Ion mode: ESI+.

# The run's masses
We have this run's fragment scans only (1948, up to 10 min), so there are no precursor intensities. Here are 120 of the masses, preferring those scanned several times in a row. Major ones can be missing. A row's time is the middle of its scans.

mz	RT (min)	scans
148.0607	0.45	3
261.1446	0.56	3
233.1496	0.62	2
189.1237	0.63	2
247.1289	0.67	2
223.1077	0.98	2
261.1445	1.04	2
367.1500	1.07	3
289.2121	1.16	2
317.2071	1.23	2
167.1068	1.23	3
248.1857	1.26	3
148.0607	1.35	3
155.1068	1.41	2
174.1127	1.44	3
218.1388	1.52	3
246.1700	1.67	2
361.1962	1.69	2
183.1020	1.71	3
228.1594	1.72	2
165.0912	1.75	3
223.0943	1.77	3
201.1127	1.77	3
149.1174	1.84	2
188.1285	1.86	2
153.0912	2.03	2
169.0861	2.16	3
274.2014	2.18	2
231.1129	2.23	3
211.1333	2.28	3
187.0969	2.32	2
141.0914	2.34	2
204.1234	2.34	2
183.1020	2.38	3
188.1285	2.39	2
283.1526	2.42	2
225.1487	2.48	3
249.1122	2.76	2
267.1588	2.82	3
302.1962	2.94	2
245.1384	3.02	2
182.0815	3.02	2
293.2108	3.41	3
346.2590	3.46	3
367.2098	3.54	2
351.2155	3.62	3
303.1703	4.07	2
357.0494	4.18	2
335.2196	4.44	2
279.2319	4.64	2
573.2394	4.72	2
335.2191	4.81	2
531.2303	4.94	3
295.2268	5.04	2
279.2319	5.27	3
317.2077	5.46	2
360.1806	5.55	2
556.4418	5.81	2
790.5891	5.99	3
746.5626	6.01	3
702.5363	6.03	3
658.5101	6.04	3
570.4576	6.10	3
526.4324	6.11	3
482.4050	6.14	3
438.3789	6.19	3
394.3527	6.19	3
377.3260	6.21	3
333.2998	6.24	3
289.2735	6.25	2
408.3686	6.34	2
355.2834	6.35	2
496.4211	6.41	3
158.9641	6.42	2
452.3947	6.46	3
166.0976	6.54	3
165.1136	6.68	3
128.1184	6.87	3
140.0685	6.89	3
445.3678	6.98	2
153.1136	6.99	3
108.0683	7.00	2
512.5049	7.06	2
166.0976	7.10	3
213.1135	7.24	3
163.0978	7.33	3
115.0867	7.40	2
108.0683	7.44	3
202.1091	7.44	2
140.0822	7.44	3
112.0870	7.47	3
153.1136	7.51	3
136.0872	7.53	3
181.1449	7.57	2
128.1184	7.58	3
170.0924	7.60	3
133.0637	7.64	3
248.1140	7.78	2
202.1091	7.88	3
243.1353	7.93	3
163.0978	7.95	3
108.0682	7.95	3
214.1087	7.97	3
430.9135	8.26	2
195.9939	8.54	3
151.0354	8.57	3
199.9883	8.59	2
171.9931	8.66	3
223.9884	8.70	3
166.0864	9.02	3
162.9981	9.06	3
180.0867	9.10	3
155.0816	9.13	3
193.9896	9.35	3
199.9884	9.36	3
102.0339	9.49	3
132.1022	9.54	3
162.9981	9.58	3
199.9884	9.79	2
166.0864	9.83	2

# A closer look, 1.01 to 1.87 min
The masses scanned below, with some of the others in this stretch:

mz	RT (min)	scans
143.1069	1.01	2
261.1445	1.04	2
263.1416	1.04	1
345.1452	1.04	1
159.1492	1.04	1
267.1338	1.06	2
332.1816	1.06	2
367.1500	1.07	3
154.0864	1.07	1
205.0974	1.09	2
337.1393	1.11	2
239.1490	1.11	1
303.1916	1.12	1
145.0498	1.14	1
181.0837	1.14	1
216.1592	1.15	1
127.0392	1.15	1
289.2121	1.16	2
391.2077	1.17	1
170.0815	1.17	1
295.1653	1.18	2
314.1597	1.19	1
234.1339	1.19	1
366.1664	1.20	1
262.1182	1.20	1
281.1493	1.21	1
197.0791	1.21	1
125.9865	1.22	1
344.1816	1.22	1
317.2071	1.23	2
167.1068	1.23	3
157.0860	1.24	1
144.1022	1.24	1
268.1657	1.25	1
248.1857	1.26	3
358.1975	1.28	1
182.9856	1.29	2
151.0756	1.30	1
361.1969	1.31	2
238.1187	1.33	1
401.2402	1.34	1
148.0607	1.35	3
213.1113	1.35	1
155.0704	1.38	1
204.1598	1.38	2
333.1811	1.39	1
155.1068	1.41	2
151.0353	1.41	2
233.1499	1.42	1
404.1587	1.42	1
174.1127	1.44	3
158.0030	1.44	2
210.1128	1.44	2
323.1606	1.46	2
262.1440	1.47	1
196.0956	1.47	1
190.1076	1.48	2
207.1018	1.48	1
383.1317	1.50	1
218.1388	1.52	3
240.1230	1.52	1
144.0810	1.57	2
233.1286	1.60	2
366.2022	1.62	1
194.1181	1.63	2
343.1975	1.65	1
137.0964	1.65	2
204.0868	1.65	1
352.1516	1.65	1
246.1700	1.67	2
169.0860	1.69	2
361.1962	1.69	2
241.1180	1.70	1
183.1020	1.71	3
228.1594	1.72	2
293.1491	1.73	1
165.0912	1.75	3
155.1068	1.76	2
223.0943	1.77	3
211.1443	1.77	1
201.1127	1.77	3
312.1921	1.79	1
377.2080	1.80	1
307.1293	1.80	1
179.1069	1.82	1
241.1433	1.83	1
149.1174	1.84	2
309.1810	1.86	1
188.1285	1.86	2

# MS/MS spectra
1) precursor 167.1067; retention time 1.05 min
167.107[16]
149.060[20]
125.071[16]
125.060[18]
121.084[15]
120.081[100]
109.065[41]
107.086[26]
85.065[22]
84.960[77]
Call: Neutral losses: C3H6 to 125.060, C2H4O2 to 107.086. Fragments with one fitting formula: 125.071 C6H9N2O+, 125.060 C7H9O2+, 120.081 C8H10N+, 109.065 C7H9O+, 107.086 C8H11+, 85.065 C5H9O+. Commonly read as 120.081 (phenylalanine immonium), though other structures fit. Formula: undetermined. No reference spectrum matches.

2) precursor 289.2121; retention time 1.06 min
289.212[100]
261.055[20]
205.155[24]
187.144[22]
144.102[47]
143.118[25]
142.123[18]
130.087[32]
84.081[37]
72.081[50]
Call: C14H29N2O4+; most likely C14H28N2O4 as [M+H]+. No structure assigned. Likely class: Carboxylic acids and derivatives.
Annotated peaks:
289.212 = C14H29N2O4+ (precursor)
205.155 = C9H21N2O3+
187.144 = C9H19N2O2+
144.102 = C7H14NO2+
143.118 = C7H15N2O+
142.123 = C8H16NO+
130.087 = C6H12NO2+
84.081 = C5H10N+
72.081 = C4H10N+

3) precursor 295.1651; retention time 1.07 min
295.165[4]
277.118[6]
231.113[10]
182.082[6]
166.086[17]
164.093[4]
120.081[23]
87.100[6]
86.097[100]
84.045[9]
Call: [M+H]+ of C15H22N2O4; a weak lead is H-Leu-Tyr-OH, CC(C)CC(N)C(=O)NC(Cc1ccc(O)cc1)C(=O)O or something close to it. Likely class: Carboxylic acids and derivatives.
Annotated peaks:
295.165 = C15H23N2O4+ (precursor)
231.113 = C13H15N2O2+
182.082 = C9H12NO3+
166.086 = C9H12NO2+
120.081 = C8H10N+
86.097 = C5H12N+
84.045 = C4H6NO+

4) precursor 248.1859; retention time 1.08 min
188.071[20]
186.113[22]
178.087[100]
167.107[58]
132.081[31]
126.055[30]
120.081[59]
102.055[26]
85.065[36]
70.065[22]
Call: The ion is C12H26NO4+. A better scan would help confirm this.
Annotated peaks:
186.113 = C9H16NO3+
167.107 = C10H15O2+
85.065 = C5H9O+

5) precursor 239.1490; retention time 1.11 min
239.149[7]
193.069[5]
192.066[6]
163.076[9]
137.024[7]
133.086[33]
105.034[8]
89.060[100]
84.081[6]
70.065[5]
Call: [M+H]+ of C10H22O6; a weak lead is pentaethylene glycol, OCCOCCOCCOCCOCCO or something close to it. A better scan would help confirm this.
Possible structures for C10H22O6 [M+H]+ (probability):
0.46 pentaethylene glycol, OCCOCCOCCOCCOCCO
0.54 other
Annotated peaks:
239.149 = C10H23O6+ (precursor)
133.086 = C6H13O3+
105.034 = C7H5O+
89.060 = C4H9O2+

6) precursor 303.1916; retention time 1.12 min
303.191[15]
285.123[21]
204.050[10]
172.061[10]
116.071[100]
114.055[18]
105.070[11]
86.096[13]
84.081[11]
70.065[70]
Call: Ion formula probably C14H27N2O5+. Likely class: Carboxylic acids and derivatives.
Possible structures for C14H26N2O5 [M+H]+ (probability):
0.19 9-[[(1S)-4-amino-1-carboxybutyl]amino]-9-oxononanoic acid, NCCCC(NC(=O)CCCCCCCC(=O)O)C(=O)O
0.81 other
Annotated peaks:
303.191 = C14H27N2O5+ (precursor)
172.061 = C7H10NO4+
116.071 = C5H10NO2+
114.055 = C5H8NO2+
105.070 = C8H9+
86.096 = C5H12N+
84.081 = C5H10N+
70.065 = C4H8N+

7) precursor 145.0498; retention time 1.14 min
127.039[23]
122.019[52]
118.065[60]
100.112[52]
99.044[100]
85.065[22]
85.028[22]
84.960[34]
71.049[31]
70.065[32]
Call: Neutral losses: H2O to 127.039, CH2O2 to 99.044, C2H4O2 to 85.028, C2H2O3 to 71.049. Fragments with one fitting formula: 127.039 C6H7O3+, 99.044 C5H7O2+, 85.065 C5H9O+, 85.028 C4H5O2+, 71.049 C4H7O+. Formula: undetermined. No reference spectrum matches.

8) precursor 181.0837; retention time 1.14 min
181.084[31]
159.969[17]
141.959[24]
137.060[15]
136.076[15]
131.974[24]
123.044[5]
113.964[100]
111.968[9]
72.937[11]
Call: Reads as inorganic or metal-containing ion.

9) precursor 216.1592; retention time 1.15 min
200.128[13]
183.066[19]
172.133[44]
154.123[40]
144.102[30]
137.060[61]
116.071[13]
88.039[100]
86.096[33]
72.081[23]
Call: C11H22NO3+; most likely C11H21NO3 as [M+H]+. No structure assigned. Likely class: Carboxylic acids and derivatives.
Annotated peaks:
200.128 = C10H18NO3+
172.133 = C9H18NO2+
154.123 = C9H16NO+
144.102 = C7H14NO2+
116.071 = C5H10NO2+
88.039 = C3H6NO2+
86.096 = C5H12N+
72.081 = C4H10N+

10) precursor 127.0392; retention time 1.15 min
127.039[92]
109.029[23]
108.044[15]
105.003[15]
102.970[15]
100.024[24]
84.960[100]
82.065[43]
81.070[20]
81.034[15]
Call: Ion formula probably C6H7O3+. A better scan would help confirm this. Some main peaks are unassigned, so the spectrum may be mixed.

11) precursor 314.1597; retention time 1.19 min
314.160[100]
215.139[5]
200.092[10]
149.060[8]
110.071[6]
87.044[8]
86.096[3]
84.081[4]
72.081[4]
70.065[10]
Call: Ion formula probably C15H24NO6+. This ion alone may not settle the call.
Annotated peaks:
314.160 = C15H24NO6+ (precursor)
200.092 = C9H14NO4+
149.060 = C9H9O2+
87.044 = C4H7O2+
86.096 = C5H12N+
84.081 = C5H10N+
72.081 = C4H10N+
70.065 = C4H8N+

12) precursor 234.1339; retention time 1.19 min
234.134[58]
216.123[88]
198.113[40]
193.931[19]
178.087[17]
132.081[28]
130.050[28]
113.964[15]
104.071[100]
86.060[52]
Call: [M+H]+ of C10H19NO5; a weak lead is Hopantenic acid, CC(C)(CO)C(O)C(=O)NCCCC(=O)O or something close to it.
Possible structures for C10H19NO5 [M+H]+ (probability):
0.34 Hopantenic acid, CC(C)(CO)C(O)C(=O)NCCCC(=O)O
0.29 CC(CNC(=O)C(O)C(C)(C)CO)C(=O)O
0.03 CC(CC(=O)O)NC(=O)C(O)C(C)(C)CO
0.34 other
Annotated peaks:
234.134 = C10H20NO5+ (precursor)
216.123 = C10H18NO4+
198.113 = C10H16NO3+
132.081 = C9H10N+
130.050 = C5H8NO3+
104.071 = C4H10NO2+
86.060 = C4H8NO+

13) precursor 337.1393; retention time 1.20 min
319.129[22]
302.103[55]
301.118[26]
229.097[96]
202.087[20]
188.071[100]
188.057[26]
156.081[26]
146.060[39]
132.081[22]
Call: C16H21N2O6+; most likely C16H20N2O6 as [M+H]+. No structure assigned.
Annotated peaks:
319.129 = C16H19N2O5+
302.103 = C16H16NO5+
301.118 = C16H17N2O4+
229.097 = C13H13N2O2+
202.087 = C12H12NO2+
188.071 = C11H10NO2+
188.057 = C7H10NO5+
156.081 = C11H10N+
146.060 = C9H8NO+
132.081 = C9H10N+

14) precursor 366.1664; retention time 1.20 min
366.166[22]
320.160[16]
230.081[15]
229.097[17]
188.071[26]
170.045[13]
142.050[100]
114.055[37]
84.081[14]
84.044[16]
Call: Ion formula probably C17H24N3O6+.
Annotated peaks:
366.166 = C17H24N3O6+ (precursor)
320.160 = C16H22N3O4+
230.081 = C13H12NO3+
229.097 = C13H13N2O2+
188.071 = C11H10NO2+
170.045 = C7H8NO4+
142.050 = C6H8NO3+
114.055 = C5H8NO2+
84.081 = C5H10N+
84.044 = C4H6NO+

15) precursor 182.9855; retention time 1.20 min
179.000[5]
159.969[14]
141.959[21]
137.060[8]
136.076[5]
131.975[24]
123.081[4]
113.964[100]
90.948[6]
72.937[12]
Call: Reads as inorganic or metal-containing ion.

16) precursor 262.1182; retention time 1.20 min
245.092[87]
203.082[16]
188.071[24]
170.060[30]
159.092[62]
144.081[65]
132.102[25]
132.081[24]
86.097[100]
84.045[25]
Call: Likely Trp-gly, NC(Cc1c[nH]c2ccccc12)C(=O)NCC(=O)O or a close isomer (C13H15N3O3, [M+H]+). Likely class: Carboxylic acids and derivatives.
Annotated peaks:
245.092 = C13H13N2O3+
203.082 = C11H11N2O2+
188.071 = C11H10NO2+
170.060 = C11H8NO+
159.092 = C10H11N2+
144.081 = C10H10N+
132.081 = C9H10N+
86.097 = C5H12N+
84.045 = C4H6NO+

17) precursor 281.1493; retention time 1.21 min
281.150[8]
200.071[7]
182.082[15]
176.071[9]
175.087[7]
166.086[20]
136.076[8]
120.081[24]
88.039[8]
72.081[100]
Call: Likely Val-Tyr, CC(C)C(N)C(=O)NC(Cc1ccc(O)cc1)C(=O)O or a close isomer (C14H20N2O4, [M+H]+). Likely class: Carboxylic acids and derivatives.
Possible structures for C14H20N2O4 [M+H]+ (probability):
0.47 Val-Tyr, CC(C)C(N)C(=O)NC(Cc1ccc(O)cc1)C(=O)O
0.53 other
Annotated peaks:
281.150 = C14H21N2O4+ (precursor)
200.071 = C12H10NO2+
182.082 = C9H12NO3+
176.071 = C10H10NO2+
175.087 = C10H11N2O+
166.086 = C9H12NO2+
136.076 = C8H10NO+
120.081 = C8H10N+
88.039 = C3H6NO2+
72.081 = C4H10N+

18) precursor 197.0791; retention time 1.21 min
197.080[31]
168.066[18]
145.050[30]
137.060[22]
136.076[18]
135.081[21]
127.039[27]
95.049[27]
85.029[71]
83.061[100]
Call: Fragments with one fitting formula: 168.066 C8H10NO3+, 145.050 C6H9O4+, 127.039 C6H7O3+, 95.049 C6H7O+, 85.029 C4H5O2+. Formula: undetermined. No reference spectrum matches.

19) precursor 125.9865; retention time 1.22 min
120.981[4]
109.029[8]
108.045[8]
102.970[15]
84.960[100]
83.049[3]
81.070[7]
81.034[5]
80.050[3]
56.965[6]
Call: Likely calcium adduct ion: CaC3H4NO2+.

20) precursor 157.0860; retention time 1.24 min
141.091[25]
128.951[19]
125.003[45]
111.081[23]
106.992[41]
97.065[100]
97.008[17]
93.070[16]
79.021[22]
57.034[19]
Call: C8H13O3+; most likely C8H12O3 as [M+H]+. No structure assigned.

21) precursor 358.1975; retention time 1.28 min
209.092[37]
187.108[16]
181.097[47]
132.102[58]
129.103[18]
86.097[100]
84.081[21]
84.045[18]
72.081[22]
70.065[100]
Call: C16H28N3O6+; most likely C16H27N3O6 as [M+H]+. No structure assigned. Likely class: Carboxylic acids and derivatives.
Possible structures for C16H27N3O6 [M+H]+ (probability):
0.12 Pro-Glu-Ile, CCC(C)C(NC(=O)C(CCC(=O)O)NC(=O)C1CCCN1)C(=O)O
0.03 Glu-Ile-Pro, CCC(C)C(NC(=O)C(N)CCC(=O)O)C(=O)N1CCCC1C(=O)O
0.85 other
Annotated peaks:
209.092 = C10H13N2O3+
187.108 = C8H15N2O3+
181.097 = C9H13N2O2+
132.102 = C6H14NO2+
129.103 = C6H13N2O+
86.097 = C5H12N+
84.081 = C5H10N+
84.045 = C4H6NO+
72.081 = C4H10N+
70.065 = C4H8N+

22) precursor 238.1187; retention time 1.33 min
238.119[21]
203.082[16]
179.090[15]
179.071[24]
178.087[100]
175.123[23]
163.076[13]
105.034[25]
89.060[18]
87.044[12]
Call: C11H16N3O3+; most likely C11H15N3O3 as [M+H]+. No structure assigned.
Annotated peaks:
238.119 = C11H16N3O3+ (precursor)
203.082 = C11H11N2O2+
179.071 = C10H11O3+
178.087 = C10H12NO2+
163.076 = C10H11O2+
105.034 = C7H5O+
87.044 = C4H7O2+

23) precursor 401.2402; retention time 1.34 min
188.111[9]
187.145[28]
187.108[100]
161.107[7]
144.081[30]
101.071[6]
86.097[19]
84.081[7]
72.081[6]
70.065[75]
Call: C18H33N4O6+; most likely C18H32N4O6 as [M+H]+. No structure assigned. Likely class: Polypeptides.
Possible structures for C18H32N4O6 [M+H]+ (probability):
0.08 CCC(C)C(NC(=O)C(N)C(C)O)C(=O)N1CCCC1C(=O)NC(C)C(=O)O (in silico)
0.06 CC(C)CC(NC(=O)C(N)C(C)O)C(=O)N1CCCC1C(=O)NC(C)C(=O)O (in silico)
0.86 other
Annotated peaks:
187.145 = C9H19N2O2+
187.108 = C8H15N2O3+
161.107 = C10H13N2+
144.081 = C10H10N+
101.071 = C4H9N2O+
86.097 = C5H12N+
84.081 = C5H10N+
72.081 = C4H10N+
70.065 = C4H8N+

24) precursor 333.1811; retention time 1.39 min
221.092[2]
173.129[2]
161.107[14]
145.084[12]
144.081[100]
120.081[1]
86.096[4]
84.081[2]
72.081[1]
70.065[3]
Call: Ion formula probably C18H25N2O4+.
Annotated peaks:
161.107 = C10H13N2+
144.081 = C10H10N+
86.096 = C5H12N+

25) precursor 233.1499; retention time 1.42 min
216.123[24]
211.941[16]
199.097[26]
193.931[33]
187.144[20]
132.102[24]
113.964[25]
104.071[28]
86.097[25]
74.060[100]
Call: C10H21N2O4+; most likely C10H20N2O4 as [M+H]+. No structure assigned. Likely class: Carboxylic acids and derivatives.
Possible structures for C10H20N2O4 [M+H]+ (probability):
0.07 Thr-Ile, CCC(C)C(NC(=O)C(N)C(C)O)C(=O)O
0.07 Threonylleucine, CC(C)CC(NC(=O)C(N)C(C)O)C(=O)O
0.86 other
Annotated peaks:
216.123 = C10H18NO4+
187.144 = C9H19N2O2+
132.102 = C6H14NO2+
104.071 = C4H10NO2+
86.097 = C5H12N+
74.060 = C3H8NO+

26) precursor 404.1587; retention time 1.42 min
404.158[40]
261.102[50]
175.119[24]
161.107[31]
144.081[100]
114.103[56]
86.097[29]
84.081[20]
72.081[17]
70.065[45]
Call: Fragments with one fitting formula: 161.107 C10H13N2+, 144.081 C10H10N+, 114.103 C5H12N3+, 86.097 C5H12N+, 84.081 C5H10N+, 72.081 C4H10N+, 70.065 C4H8N+. Commonly read as 86.097 (leucine or isoleucine immonium), 84.081 (lysine or pipecolate immonium), 70.065 (proline immonium), though other structures fit. Formula: undetermined. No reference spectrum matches.

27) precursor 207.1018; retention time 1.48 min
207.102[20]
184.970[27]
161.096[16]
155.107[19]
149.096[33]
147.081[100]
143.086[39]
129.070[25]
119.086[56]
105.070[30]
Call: The ion is best explained as C12H15O3+.
Annotated peaks:
207.102 = C12H15O3+ (precursor)
161.096 = C11H13O+
149.096 = C10H13O+
147.081 = C10H11O+
143.086 = C11H11+
129.070 = C10H9+
119.086 = C9H11+
105.070 = C8H9+

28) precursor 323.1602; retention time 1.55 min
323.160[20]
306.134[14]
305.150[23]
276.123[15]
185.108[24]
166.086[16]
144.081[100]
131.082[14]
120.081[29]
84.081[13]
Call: C16H23N2O5+; most likely C16H22N2O5 as [M+H]+. No structure assigned.
Annotated peaks:
323.160 = C16H23N2O5+ (precursor)
306.134 = C16H20NO5+
305.150 = C16H21N2O4+
276.123 = C15H18NO4+
185.108 = C12H13N2+
166.086 = C9H12NO2+
144.081 = C10H10N+
131.082 = C5H11N2O2+
120.081 = C8H10N+
84.081 = C5H10N+

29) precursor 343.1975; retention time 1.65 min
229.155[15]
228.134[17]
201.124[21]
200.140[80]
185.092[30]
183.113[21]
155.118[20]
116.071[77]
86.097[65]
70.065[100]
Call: C15H27N4O5+; most likely C15H26N4O5 as [M+H]+. No structure assigned. Likely class: Carboxylic acids and derivatives.
Possible structures for C15H26N4O5 [M+H]+ (probability):
0.12 Asn-Ile-Pro, CCC(C)C(NC(=O)C(N)CC(N)=O)C(=O)N1CCCC1C(=O)O
0.06 Asn-Leu-Pro, CC(C)CC(NC(=O)C(N)CC(N)=O)C(=O)N1CCCC1C(=O)O
0.82 other
Annotated peaks:
229.155 = C11H21N2O3+
228.134 = C10H18N3O3+
201.124 = C9H17N2O3+
200.140 = C9H18N3O2+
185.092 = C8H13N2O3+
183.113 = C9H15N2O2+
155.118 = C8H15N2O+
116.071 = C5H10NO2+
86.097 = C5H12N+
70.065 = C4H8N+

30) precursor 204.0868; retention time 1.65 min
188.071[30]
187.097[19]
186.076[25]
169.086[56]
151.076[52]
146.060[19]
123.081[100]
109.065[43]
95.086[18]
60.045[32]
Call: Ion formula probably C8H14NO5+. The call may need more than this one scan.

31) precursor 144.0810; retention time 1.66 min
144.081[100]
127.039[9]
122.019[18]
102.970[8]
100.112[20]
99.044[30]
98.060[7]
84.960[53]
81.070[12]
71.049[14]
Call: Ion formula probably C10H10N+. The call may need more than this one scan. Some main peaks are unassigned, so the spectrum may be mixed.

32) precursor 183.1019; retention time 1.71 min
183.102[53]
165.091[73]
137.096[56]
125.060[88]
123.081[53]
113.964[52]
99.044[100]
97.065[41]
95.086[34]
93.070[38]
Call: The ion is C10H15O3+.
Annotated peaks:
183.102 = C10H15O3+ (precursor)
165.091 = C10H13O2+
137.096 = C9H13O+
125.060 = C7H9O2+
123.081 = C8H11O+
99.044 = C5H7O2+
97.065 = C6H9O+
95.086 = C7H11+
93.070 = C7H9+

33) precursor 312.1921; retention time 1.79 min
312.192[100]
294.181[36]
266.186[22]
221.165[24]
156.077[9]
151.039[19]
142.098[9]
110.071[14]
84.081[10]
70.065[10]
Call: C15H26N3O4+; most likely C15H25N3O4 as [M+H]+. No structure assigned. Likely class: Carboxylic acids and derivatives.
Possible structures for C15H25N3O4 [M+H]+ (probability):
0.19 CCCCCC1OC(O)CC1n1cnc(CC(N)C(=O)O)c1
0.81 other
Annotated peaks:
312.192 = C15H26N3O4+ (precursor)
294.181 = C15H24N3O3+
266.186 = C14H24N3O2+
221.165 = C13H21N2O+
156.077 = C6H10N3O2+
151.039 = C8H7O3+
142.098 = C6H12N3O+
110.071 = C5H8N3+
84.081 = C5H10N+
70.065 = C4H8N+

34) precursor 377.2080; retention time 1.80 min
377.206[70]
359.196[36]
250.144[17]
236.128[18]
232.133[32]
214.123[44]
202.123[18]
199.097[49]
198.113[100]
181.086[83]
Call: Ion formula probably C20H29N2O5+. A better scan would help confirm this.
Annotated peaks:
377.206 = C20H29N2O5+ (precursor)
359.196 = C20H27N2O4+
250.144 = C14H20NO3+
236.128 = C13H18NO3+
232.133 = C14H18NO2+
214.123 = C14H16NO+
202.123 = C13H16NO+
199.097 = C10H15O4+
198.113 = C10H16NO3+
181.086 = C10H13O3+

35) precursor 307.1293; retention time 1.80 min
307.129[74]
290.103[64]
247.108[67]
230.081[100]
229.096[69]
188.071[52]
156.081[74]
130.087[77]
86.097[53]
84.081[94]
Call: Ion formula probably C15H19N2O5+.
Annotated peaks:
307.129 = C15H19N2O5+ (precursor)
290.103 = C15H16NO5+
247.108 = C13H15N2O3+
230.081 = C13H12NO3+
229.096 = C13H13N2O2+
188.071 = C11H10NO2+
156.081 = C11H10N+
130.087 = C6H12NO2+
86.097 = C5H12N+
84.081 = C5H10N+

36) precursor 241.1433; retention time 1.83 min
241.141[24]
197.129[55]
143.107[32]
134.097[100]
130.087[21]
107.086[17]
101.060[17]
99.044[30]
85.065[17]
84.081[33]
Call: Fragments with one fitting formula: 143.107 C8H15O2+, 134.097 C9H12N+, 107.086 C8H11+, 101.060 C5H9O2+, 99.044 C5H7O2+, 85.065 C5H9O+, 84.081 C5H10N+. Commonly read as 84.081 (lysine or pipecolate immonium), though other structures fit. Formula: undetermined. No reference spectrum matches.

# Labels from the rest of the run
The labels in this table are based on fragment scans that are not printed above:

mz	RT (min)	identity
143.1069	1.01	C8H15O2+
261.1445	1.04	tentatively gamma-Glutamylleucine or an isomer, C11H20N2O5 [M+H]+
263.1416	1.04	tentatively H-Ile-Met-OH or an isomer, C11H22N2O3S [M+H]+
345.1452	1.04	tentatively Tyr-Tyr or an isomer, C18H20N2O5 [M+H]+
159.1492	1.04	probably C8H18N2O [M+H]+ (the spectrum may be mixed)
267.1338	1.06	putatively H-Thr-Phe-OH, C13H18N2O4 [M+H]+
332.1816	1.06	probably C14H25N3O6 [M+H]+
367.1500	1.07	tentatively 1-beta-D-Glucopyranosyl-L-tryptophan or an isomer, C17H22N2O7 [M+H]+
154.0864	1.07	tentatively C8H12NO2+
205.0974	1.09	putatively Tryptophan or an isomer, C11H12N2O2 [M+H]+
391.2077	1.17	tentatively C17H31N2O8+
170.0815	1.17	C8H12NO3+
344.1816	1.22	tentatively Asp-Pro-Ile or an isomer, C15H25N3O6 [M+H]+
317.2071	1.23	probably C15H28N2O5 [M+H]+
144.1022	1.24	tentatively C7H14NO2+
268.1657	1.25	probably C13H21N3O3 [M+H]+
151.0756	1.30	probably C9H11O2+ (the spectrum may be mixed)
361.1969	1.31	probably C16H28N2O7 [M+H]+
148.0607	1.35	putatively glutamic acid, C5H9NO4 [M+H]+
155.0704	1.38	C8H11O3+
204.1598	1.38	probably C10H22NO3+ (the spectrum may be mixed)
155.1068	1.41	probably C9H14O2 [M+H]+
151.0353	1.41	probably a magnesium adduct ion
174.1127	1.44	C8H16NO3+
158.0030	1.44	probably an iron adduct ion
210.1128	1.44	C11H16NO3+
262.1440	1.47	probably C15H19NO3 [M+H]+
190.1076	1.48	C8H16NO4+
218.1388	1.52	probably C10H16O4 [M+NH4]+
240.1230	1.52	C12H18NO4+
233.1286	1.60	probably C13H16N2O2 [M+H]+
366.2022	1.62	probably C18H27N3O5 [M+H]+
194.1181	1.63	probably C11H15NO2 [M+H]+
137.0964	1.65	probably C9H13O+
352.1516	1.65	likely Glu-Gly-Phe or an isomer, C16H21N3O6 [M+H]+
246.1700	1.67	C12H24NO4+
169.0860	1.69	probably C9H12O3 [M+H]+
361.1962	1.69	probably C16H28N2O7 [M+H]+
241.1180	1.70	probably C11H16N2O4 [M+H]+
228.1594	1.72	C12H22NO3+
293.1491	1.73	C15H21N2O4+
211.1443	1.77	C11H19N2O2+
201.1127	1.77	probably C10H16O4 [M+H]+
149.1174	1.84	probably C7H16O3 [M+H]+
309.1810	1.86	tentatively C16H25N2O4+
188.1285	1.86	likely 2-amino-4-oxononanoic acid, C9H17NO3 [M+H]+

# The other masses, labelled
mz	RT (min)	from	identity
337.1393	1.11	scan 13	probably C16H20N2O6 [M+H]+
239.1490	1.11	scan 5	tentatively pentaethylene glycol or an isomer, C10H22O6 [M+H]+, usually a lab contaminant
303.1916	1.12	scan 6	tentatively C14H27N2O5+
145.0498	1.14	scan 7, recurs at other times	unknown (perhaps background, or a peak's tail)
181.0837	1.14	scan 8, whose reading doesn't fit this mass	unknown
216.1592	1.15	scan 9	probably C11H21NO3 [M+H]+
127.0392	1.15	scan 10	tentatively C6H7O3+ (the spectrum may be mixed)
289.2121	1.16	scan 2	probably C14H28N2O4 [M+H]+
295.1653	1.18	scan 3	tentatively H-Leu-Tyr-OH or an isomer, C15H22N2O4 [M+H]+
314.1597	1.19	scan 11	tentatively C15H24NO6+
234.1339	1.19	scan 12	tentatively Hopantenic acid or an isomer, C10H19NO5 [M+H]+
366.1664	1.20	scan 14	tentatively C17H24N3O6+
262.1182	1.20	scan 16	likely Trp-gly or an isomer, C13H15N3O3 [M+H]+
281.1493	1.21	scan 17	likely Val-Tyr or an isomer, C14H20N2O4 [M+H]+
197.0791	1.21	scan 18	unknown
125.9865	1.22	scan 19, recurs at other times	probably a calcium adduct ion (perhaps background, or a peak's tail)
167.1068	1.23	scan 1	unknown
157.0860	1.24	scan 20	probably C8H12O3 [M+H]+
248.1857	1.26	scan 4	probably C12H26NO4+
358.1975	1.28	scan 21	probably C16H27N3O6 [M+H]+
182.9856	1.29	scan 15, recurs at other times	probably an inorganic or metal-containing ion (perhaps background, or a peak's tail)
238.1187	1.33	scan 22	probably C11H15N3O3 [M+H]+
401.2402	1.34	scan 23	probably C18H32N4O6 [M+H]+
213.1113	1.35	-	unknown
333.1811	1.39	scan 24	tentatively C18H25N2O4+
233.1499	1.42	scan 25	probably C10H20N2O4 [M+H]+
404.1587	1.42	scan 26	unknown
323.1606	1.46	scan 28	probably C16H22N2O5 [M+H]+
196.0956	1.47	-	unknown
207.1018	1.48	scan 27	C12H15O3+
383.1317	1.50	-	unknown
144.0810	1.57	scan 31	tentatively C10H10N+ (the spectrum may be mixed)
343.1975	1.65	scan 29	probably C15H26N4O5 [M+H]+
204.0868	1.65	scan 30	tentatively C8H14NO5+
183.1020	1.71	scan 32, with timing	probably [M+H-H2O]+ of the molecule that gives 201.1127 (C10H16O4)
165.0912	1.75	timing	probably [M+H-2H2O]+ of the molecule that gives 201.1127 (C10H16O4)
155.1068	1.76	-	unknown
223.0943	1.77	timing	probably [M+Na]+ of the molecule that gives 201.1127 (C10H16O4)
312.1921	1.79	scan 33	probably C15H25N3O4 [M+H]+
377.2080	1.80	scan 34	tentatively C20H29N2O5+
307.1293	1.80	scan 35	tentatively C15H19N2O5+
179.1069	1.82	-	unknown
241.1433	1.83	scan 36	unknown

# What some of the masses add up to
- At 1.77 min, 4 masses probably come from one molecule, C10H16O4: 201.1127 [M+H]+, 223.0943 [M+Na]+, 183.1020 [M+H-H2O]+ and 165.0912 [M+H-2H2O]+.